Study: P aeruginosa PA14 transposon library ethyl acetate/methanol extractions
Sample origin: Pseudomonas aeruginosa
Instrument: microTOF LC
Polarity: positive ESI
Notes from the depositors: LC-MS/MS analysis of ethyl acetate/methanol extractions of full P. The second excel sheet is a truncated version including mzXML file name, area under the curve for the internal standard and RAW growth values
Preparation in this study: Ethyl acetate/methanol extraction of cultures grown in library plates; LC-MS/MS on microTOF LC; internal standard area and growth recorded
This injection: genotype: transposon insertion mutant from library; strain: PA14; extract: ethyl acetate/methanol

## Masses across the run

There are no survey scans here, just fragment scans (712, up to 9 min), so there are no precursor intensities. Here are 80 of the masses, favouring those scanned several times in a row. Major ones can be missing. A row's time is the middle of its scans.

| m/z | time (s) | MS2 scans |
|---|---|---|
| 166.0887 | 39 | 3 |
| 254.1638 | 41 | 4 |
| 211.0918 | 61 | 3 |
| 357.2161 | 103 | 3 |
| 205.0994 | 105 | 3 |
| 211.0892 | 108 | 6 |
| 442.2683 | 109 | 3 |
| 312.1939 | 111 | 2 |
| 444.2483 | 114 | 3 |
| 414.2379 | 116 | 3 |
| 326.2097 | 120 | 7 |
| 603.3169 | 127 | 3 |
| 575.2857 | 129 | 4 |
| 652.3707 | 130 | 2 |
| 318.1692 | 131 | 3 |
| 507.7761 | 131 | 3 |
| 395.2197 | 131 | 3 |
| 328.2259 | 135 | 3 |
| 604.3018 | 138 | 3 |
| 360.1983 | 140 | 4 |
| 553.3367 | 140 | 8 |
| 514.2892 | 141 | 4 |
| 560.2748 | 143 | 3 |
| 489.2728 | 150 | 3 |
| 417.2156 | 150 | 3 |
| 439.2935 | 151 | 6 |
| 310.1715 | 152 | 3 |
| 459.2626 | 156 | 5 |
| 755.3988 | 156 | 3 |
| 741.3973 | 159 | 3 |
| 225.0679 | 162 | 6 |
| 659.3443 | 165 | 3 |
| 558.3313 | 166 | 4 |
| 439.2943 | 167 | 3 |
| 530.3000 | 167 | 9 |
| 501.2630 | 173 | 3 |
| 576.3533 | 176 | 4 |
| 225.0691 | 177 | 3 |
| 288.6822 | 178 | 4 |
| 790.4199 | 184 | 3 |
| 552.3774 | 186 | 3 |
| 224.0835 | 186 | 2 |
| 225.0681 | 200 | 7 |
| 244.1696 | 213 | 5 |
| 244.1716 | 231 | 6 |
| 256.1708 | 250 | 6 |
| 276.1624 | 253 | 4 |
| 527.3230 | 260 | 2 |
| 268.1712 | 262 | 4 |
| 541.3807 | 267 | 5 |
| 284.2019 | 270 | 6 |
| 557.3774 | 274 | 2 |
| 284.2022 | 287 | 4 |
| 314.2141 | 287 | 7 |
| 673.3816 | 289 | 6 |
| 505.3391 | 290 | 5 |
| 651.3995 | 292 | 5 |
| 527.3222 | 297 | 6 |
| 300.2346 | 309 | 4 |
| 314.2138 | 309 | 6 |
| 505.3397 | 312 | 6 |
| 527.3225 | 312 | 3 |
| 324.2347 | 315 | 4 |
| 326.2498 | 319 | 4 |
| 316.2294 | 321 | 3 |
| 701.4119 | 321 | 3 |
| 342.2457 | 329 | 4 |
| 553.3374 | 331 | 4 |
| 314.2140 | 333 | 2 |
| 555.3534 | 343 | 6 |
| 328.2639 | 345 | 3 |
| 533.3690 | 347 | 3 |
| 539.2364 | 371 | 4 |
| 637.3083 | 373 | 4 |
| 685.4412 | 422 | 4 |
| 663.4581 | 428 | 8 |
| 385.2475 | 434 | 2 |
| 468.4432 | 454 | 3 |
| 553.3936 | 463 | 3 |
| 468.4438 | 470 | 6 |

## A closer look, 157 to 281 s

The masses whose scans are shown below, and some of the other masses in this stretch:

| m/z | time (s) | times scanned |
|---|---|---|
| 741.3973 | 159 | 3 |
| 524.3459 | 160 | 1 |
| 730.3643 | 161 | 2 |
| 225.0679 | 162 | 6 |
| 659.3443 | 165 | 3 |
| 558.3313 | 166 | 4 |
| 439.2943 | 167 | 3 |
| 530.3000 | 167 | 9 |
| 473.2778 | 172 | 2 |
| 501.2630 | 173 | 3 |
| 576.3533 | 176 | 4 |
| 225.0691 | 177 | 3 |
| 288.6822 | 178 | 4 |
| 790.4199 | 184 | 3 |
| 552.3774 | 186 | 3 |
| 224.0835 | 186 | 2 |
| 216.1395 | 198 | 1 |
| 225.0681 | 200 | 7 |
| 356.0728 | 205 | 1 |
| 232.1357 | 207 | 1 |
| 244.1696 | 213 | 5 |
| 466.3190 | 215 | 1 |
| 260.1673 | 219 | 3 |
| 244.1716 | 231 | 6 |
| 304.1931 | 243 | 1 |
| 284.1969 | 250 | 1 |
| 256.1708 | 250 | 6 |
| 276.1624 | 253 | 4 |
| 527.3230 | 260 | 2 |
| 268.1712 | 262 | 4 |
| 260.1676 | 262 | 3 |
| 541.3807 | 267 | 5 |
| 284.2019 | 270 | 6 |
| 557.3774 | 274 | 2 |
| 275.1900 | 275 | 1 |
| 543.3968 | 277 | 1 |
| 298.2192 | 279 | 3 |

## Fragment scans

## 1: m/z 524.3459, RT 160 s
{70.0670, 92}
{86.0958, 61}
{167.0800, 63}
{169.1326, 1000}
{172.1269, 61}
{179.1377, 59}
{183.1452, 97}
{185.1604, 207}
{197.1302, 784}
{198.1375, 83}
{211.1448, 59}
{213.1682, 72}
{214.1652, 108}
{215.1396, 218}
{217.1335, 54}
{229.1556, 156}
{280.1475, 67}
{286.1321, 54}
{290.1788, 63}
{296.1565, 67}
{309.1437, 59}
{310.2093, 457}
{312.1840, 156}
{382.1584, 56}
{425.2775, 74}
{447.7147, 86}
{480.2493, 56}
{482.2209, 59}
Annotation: Ion formula probably C26H46N5O6+.
Structure candidates for C26H45N5O6 [M+H]+, most likely first: CC(C)CC(NC(=O)C(N)C(C)C)C(=O)N1CCCC1C(=O)NC(C(=O)N1CCCC1C(=O)O)C(C)C (7%); CC=C(NC(=O)C(NC(=O)C(NC(=O)C1CCCN1C(=O)C(N)C(C)C)C(C)CC)C(C)CC)C(=O)O (in silico) (6%); something else (87%)
Assigned peaks: 425.2775 C21H37N4O5+ (loss of C5H9NO); 309.1437 C15H21N2O5+; 296.1565 C9H22N5O6+; 290.1788 C11H24N5O4+; 229.1556 C11H21N2O3+; 217.1335 C13H17N2O+; 215.1396 C10H19N2O3+; 214.1652 C9H20N5O+; 211.1448 C11H19N2O2+; 169.1326 C9H17N2O+; 86.0958 C5H12N+; 70.0670 C4H8N+

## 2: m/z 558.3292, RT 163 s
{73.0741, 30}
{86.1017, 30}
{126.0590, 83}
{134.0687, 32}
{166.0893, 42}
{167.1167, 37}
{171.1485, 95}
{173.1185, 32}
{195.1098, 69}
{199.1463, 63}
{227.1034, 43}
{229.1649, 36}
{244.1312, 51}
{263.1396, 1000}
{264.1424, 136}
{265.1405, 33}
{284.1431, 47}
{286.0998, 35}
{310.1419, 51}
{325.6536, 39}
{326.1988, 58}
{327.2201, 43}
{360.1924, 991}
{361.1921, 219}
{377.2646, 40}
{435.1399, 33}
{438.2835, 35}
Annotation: Likely CC(C)C(N)C(=O)NC(C(=O)N1CCCC1C(=O)N1CCCC1C(=O)NC(Cc1ccccc1)C(=O)O)C(C)C or a close isomer (C29H43N5O6, [M+H]+). Class: Polypeptides.
Assigned peaks: 360.1924 C19H26N3O4+ (loss of C10H18N2O2); 284.1431 C21H18N+; 263.1396 C14H19N2O3+; 227.1034 C10H15N2O4+; 195.1098 C5H15N4O4+; 171.1485 C9H19N2O+

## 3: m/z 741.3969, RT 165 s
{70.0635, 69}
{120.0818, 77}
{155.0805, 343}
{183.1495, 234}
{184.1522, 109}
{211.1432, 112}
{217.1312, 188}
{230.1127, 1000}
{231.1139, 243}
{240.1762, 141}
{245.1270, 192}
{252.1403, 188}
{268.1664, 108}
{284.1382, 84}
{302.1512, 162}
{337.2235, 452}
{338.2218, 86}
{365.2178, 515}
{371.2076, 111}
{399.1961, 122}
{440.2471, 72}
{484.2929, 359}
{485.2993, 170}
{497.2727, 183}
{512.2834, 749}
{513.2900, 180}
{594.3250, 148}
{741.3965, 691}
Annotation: [M+H]+ of C36H52N8O9; a weak lead is CCC(C)C(NC(=O)C1CCCN1C(=O)CNC(=O)C1CCCN1C(=O)C(N)Cc1ccccc1)C(=O)N1CCCC1C(=O)NC(CC(N)=O)C(=O)O or something close to it.
Assigned peaks: 741.3965 precursor; 183.1495 C10H19N2O+; 120.0818 C8H10N+; 70.0635 C4H8N+

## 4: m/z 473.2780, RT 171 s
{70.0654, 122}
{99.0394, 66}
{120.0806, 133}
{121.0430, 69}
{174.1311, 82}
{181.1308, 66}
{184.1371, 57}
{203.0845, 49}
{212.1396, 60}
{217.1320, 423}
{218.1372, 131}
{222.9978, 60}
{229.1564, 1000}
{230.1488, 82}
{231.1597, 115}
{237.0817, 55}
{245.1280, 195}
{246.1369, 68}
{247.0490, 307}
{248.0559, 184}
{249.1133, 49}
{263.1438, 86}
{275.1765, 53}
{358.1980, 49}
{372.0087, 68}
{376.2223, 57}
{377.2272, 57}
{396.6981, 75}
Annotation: C25H37N4O5+; most likely C25H36N4O5 as [M+H]+. No structure assigned. Class: Polypeptides. This scan alone may not settle the call.
Structure candidates for C25H36N4O5 [M+H]+, most likely first: CCC(C)C(NC(=O)C1CCCN1C(=O)C(Cc1ccccc1)NC(=O)C1CCCN1)C(=O)O (in silico) (15%); CC(C)CC(NC(=O)C1CCCN1C(=O)C(Cc1ccccc1)NC(=O)C1CCCN1)C(=O)O (in silico) (3%); something else (82%)
Assigned peaks: 376.2223 C20H30N3O4+ (loss of C5H7NO); 358.1980 C21H28NO4+ (loss of C4H9N3O); 263.1438 C19H19O+; 248.0559 C12H10NO5+; 245.1280 C14H17N2O2+; 230.1488 C10H20N3O3+; 212.1396 C10H18N3O2+; 203.0845 C16H11+; 181.1308 C5H17N4O3+; 120.0806 C8H10N+; 70.0654 C4H8N+

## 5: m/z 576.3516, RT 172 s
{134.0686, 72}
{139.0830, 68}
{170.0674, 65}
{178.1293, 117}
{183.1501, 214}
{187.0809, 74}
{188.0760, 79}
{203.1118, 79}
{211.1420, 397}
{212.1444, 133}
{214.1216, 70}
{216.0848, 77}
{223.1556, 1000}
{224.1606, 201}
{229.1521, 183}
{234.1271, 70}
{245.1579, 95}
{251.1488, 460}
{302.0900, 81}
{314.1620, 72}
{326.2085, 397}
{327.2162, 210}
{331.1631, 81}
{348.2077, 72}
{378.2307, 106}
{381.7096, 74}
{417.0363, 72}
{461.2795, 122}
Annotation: Ion formula probably C28H46N7O6+.
Structure candidates for C28H45N7O6 [M+H]+, most likely first: CC(C)CC(N)C(=O)NC(Cc1cnc[nH]1)C(=O)N1CCCC1C(=O)NC(CC(C)C)C(=O)N1CCCC1C(=O)O (in silico) (9%); CC(C)CC(NC(=O)C1CCCN1C(=O)C(CC(C)C)NC(=O)C(N)Cc1cnc[nH]1)C(=O)N1CCCC1C(=O)O (7%); CCC(C)C(NC(=O)C1CCCN1C(=O)C(NC(=O)C(N)Cc1cnc[nH]1)C(C)CC)C(=O)N1CCCC1C(=O)O (in silico) (3%); something else (81%)
Assigned peaks: 461.2795 C24H37N4O5+ (loss of C4H9N3O); 245.1579 C10H21N4O3+; 234.1271 C17H16N+; 229.1521 C11H21N2O3+; 214.1216 C14H16NO+; 188.0760 C5H10N5O3+; 183.1501 C10H19N2O+; 178.1293 C5H16N5O2+

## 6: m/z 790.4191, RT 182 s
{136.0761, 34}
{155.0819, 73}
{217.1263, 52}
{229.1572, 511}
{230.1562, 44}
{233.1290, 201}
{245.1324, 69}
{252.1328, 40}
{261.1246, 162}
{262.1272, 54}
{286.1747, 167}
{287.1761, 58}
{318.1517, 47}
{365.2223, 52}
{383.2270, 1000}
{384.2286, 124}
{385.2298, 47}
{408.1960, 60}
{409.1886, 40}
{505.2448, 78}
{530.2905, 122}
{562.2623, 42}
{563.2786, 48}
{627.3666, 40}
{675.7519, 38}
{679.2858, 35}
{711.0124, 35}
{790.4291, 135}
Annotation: [M+H]+ of C41H55N7O9; a weak lead is CCC(C)C(NC(=O)C1CCCN1C(=O)CNC(=O)C1CCCN1C(=O)C(Cc1ccccc1)NC(=O)C1CCCN1C(=O)C(N)Cc1ccc(O)cc1)C(=O)O or something close to it.
Assigned peaks: 245.1324 C19H17+; 233.1290 C13H17N2O2+; 230.1562 C15H20NO+; 155.0819 C7H11N2O2+

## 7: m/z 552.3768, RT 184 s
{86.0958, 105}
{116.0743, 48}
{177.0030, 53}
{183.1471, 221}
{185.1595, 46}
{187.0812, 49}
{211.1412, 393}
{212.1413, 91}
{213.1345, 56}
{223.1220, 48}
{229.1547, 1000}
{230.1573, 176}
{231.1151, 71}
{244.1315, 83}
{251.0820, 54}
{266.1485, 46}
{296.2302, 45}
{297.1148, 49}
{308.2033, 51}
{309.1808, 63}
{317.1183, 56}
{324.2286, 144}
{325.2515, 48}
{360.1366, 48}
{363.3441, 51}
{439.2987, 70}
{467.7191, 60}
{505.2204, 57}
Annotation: C28H50N5O6+; most likely C28H49N5O6 as [M+H]+. No structure assigned.
Structure candidates for C28H49N5O6 [M+H]+, most likely first: CCC(C)C(N)C(=O)N1CCCC1C(=O)NC(C(=O)N1CCCC1C(=O)NC(C(=O)O)C(C)CC)C(C)CC (in silico) (16%); something else (84%)
Assigned peaks: 439.2987 C27H39N2O3+; 363.3441 C22H43N4+ (loss of C6H7NO6); 324.2286 C17H30N3O3+; 309.1808 C16H25N2O4+; 308.2033 C14H30NO6+; 251.0820 C15H11N2O2+; 229.1547 C11H21N2O3+; 223.1220 C15H15N2+; 213.1345 C9H17N4O2+; 211.1412 C6H19N4O4+; 187.0812 C6H11N4O3+; 86.0958 C5H12N+

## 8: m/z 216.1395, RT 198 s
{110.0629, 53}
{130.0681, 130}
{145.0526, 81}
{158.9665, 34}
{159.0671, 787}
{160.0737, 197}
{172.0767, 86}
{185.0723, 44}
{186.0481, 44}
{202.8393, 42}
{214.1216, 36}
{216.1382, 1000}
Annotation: Tentatively Pseudane V, CCCCCc1cc(=O)c2ccccc2[nH]1 (C14H17NO, [M+H]+). Class: Quinolines and derivatives.
Structure candidates for C14H17NO [M+H]+, most likely first: Pseudane V, CCCCCc1cc(=O)c2ccccc2[nH]1 (53%); 2-isopentylquinoline-4-one, CC(C)CCc1cc(=O)c2ccccc2[nH]1 (10%); something else (37%)
Assigned peaks: 216.1382 precursor; 172.0767 C11H10NO+ (loss of C3H8)

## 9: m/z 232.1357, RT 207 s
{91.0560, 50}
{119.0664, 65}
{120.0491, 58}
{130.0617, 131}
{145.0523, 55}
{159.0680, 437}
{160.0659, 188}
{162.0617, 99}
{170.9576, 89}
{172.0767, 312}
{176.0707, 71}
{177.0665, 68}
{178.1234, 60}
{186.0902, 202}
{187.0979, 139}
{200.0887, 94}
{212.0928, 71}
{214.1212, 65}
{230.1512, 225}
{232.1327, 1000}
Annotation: C14H18NO2+; most likely C14H17NO2 as [M+H]+. No structure assigned. This scan alone may not settle the call.
Structure candidates for C14H17NO2 [M+H]+, most likely first: 1-hydroxy-2-pentylquinolin-4-one, CCCCCc1cc(=O)c2ccccc2n1O (36%); something else (64%)
Assigned peaks: 232.1327 precursor; 214.1212 C14H16NO+ (loss of H2O); 186.0902 C12H12NO+ (loss of C2H6O); 178.1234 C11H16NO+ (loss of C3H2O); 176.0707 C10H10NO2+ (loss of C4H8); 172.0767 C11H10NO+ (loss of C3H8O); 91.0560 C7H7+ (loss of C7H11NO2)

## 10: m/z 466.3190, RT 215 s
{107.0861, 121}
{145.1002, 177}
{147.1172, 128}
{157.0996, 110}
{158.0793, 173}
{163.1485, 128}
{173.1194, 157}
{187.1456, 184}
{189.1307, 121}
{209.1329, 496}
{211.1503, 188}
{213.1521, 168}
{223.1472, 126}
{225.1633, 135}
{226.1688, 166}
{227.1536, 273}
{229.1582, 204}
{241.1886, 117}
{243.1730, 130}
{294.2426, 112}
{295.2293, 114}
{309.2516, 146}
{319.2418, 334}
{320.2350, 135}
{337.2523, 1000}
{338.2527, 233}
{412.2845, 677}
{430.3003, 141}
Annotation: Tentatively glycocholic acid, CC(CCC(=O)NCC(=O)O)C1CCC2C3C(O)CC4CC(O)CCC4(C)C3CC(O)C12C (C26H43NO6, [M+H]+). Class: Steroids and steroid derivatives.
Structure candidates for C26H43NO6 [M+H]+, most likely first: glycocholic acid, CC(CCC(=O)NCC(=O)O)C1CCC2C3C(O)CC4CC(O)CCC4(C)C3CC(O)C12C (66%); CC(CCC(=O)NCC(=O)O)C1CCC2C3(O)CCC4CC(O)CCC4(C)C3CC(O)C12C (10%); something else (24%)
Assigned peaks: 412.2845 C26H38NO3+ (loss of 3 H2O); 337.2523 C24H33O+; 320.2350 C23H30N+; 319.2418 C24H31+; 295.2293 C18H31O3+ (loss of C8H13NO3); 294.2426 C18H32NO2+ (loss of C8H12O4); 243.1730 C17H23O+; 229.1582 C16H21O+; 225.1633 C17H21+; 223.1472 C17H19+; 211.1503 C16H19+; 209.1329 C16H17+; 163.1485 C12H19+; 158.0793 C7H12NO3+; 157.0996 C12H13+; 147.1172 C11H15+; 145.1002 C11H13+; 107.0861 C8H11+

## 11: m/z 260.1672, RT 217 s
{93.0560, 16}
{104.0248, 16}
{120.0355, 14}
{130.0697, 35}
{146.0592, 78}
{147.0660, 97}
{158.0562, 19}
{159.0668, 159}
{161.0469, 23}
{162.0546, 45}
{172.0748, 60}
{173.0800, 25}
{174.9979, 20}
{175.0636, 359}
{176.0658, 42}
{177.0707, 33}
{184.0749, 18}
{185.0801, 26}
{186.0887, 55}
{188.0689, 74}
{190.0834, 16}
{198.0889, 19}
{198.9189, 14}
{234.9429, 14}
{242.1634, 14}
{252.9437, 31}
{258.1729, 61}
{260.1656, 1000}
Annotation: Likely calcium adduct ion: CaC15H26N+.

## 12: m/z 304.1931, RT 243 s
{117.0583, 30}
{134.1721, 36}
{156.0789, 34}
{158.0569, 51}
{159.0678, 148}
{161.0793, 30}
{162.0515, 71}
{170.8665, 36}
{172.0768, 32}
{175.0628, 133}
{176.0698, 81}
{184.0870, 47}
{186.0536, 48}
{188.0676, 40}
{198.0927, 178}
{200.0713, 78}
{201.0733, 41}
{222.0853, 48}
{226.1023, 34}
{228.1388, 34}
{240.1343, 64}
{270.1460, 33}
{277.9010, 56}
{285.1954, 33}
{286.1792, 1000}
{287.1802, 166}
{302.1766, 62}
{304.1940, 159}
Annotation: Ion formula probably C18H26NO3+.
Assigned peaks: 304.1940 precursor; 286.1792 C18H24NO2+ (loss of H2O); 176.0698 C10H10NO2+ (loss of C8H16O)

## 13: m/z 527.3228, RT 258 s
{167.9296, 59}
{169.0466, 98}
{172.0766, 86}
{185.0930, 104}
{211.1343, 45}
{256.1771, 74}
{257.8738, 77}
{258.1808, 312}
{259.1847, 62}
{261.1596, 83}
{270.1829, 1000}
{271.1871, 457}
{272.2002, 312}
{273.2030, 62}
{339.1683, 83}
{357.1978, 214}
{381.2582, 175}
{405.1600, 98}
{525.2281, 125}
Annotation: [M+Na]+ of C26H48O9; a weak lead is Rha-C10-C10, CCCCCCCC(CC(=O)O)OC(=O)CC(CCCCCCC)OC1OC(C)C(O)C(O)C1O or something close to it. This scan alone may not settle the call.
Structure candidates for C26H48O9 [M+Na]+, most likely first: Rha-C10-C10, CCCCCCCC(CC(=O)O)OC(=O)CC(CCCCCCC)OC1OC(C)C(O)C(O)C1O (33%); something else (67%)
Assigned peaks: 381.2582 C20H38NaO5+ (loss of C6H10O4); 339.1683 C14H27O9+ (loss of C12H21Na); 211.1343 C12H19O3+; 169.0466 C6H10NaO4+

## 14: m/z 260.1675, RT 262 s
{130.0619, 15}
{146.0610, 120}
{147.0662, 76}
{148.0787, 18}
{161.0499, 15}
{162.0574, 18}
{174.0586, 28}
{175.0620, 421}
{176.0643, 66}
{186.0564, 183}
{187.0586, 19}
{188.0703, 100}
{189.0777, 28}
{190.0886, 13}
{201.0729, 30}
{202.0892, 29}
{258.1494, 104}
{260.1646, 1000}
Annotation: C16H22NO2+; most likely C16H21NO2 as [M+H]+. No structure assigned.
Structure candidates for C16H21NO2 [M+H]+, most likely first: 2-heptyl-3-hydroxy-4(1H)-Quinolone, CCCCCCCc1nc2ccccc2c(O)c1O (38%); something else (62%)
Assigned peaks: 260.1646 precursor; 188.0703 C11H10NO2+ (loss of C5H12); 146.0610 C9H8NO+ (loss of C7H14O)

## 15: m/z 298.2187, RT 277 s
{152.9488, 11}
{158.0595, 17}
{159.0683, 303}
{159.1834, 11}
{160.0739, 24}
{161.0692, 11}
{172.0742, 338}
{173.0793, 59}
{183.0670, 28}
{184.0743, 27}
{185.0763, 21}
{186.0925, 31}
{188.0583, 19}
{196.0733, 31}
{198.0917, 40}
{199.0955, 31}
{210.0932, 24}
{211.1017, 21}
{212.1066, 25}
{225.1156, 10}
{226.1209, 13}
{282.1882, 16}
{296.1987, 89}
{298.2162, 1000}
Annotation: [M+H]+ of C20H27NO; a weak lead is CCCCCCCCC=CCc1cc(=O)c2ccccc2[nH]1 or something close to it. Class: Quinolines and derivatives.
Assigned peaks: 298.2162 precursor; 282.1882 C19H24NO+ (loss of CH4); 212.1066 C14H14NO+ (loss of C6H14); 198.0917 C13H12NO+ (loss of C7H16); 186.0925 C12H12NO+ (loss of C8H16); 172.0742 C11H10NO+ (loss of C9H18); 158.0595 C10H8NO+ (loss of C10H20)

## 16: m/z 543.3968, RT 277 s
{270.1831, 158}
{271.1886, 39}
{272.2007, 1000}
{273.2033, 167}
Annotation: Ion formula probably C36H51N2O2+.
Assigned peaks: 272.2007 C18H26NO+; 270.1831 C18H24NO+

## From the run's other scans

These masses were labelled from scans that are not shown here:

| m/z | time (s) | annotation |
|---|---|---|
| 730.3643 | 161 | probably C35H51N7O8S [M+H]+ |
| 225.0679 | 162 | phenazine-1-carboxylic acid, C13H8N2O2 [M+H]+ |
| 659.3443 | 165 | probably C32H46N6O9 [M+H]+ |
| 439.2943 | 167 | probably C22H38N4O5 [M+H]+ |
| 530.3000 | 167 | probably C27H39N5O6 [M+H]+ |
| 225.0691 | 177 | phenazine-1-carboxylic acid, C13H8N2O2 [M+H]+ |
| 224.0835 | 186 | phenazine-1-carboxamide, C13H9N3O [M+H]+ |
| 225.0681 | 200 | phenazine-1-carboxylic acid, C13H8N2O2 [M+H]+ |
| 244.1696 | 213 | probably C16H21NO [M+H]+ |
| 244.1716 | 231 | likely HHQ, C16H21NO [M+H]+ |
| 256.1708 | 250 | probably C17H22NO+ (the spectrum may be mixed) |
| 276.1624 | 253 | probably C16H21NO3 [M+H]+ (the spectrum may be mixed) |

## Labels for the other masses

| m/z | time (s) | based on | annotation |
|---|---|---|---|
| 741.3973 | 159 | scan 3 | tentatively CCC(C)C(NC(=O)C1CCCN1C(=O)CNC(=O)C1CCCN1C(=O)C(N)Cc1ccccc1)C(=O)N1CCCC1C(=O)NC(CC(N)=O)C(=O)O or an isomer, C36H52N8O9 [M+H]+ |
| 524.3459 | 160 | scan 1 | tentatively C26H46N5O6+ |
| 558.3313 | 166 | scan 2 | likely CC(C)C(N)C(=O)NC(C(=O)N1CCCC1C(=O)N1CCCC1C(=O)NC(Cc1ccccc1)C(=O)O)C(C)C or an isomer, C29H43N5O6 [M+H]+ |
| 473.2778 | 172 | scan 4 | probably C25H36N4O5 [M+H]+ |
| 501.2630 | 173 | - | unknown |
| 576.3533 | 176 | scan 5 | tentatively C28H46N7O6+ |
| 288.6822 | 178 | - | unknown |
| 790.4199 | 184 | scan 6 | tentatively CCC(C)C(NC(=O)C1CCCN1C(=O)CNC(=O)C1CCCN1C(=O)C(Cc1ccccc1)NC(=O)C1CCCN1C(=O)C(N)Cc1ccc(O)cc1)C(=O)O or an isomer, C41H55N7O9 [M+H]+ |
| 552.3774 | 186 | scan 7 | probably C28H49N5O6 [M+H]+ |
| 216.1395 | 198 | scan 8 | tentatively Pseudane V, C14H17NO [M+H]+ |
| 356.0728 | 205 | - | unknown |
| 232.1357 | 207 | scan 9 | probably C14H17NO2 [M+H]+ |
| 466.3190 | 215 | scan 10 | tentatively glycocholic acid, C26H43NO6 [M+H]+ |
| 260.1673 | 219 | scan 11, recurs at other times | probably a calcium adduct ion (perhaps background, or a peak's tail) |
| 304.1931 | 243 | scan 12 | tentatively C18H26NO3+ |
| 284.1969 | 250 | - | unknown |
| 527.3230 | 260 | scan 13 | tentatively Rha-C10-C10 or an isomer, C26H48O9 [M+Na]+ |
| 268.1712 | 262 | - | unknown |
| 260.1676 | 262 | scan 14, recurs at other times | probably C16H21NO2 [M+H]+ (perhaps background, or a peak's tail) |
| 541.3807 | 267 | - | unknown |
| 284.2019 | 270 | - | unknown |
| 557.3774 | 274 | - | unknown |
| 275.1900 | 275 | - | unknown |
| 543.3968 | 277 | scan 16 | tentatively C36H51N2O2+ |
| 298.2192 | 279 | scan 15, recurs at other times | tentatively CCCCCCCCC=CCc1cc(=O)c2ccccc2[nH]1 or an isomer, C20H27NO [M+H]+ (perhaps background, or a peak's tail) |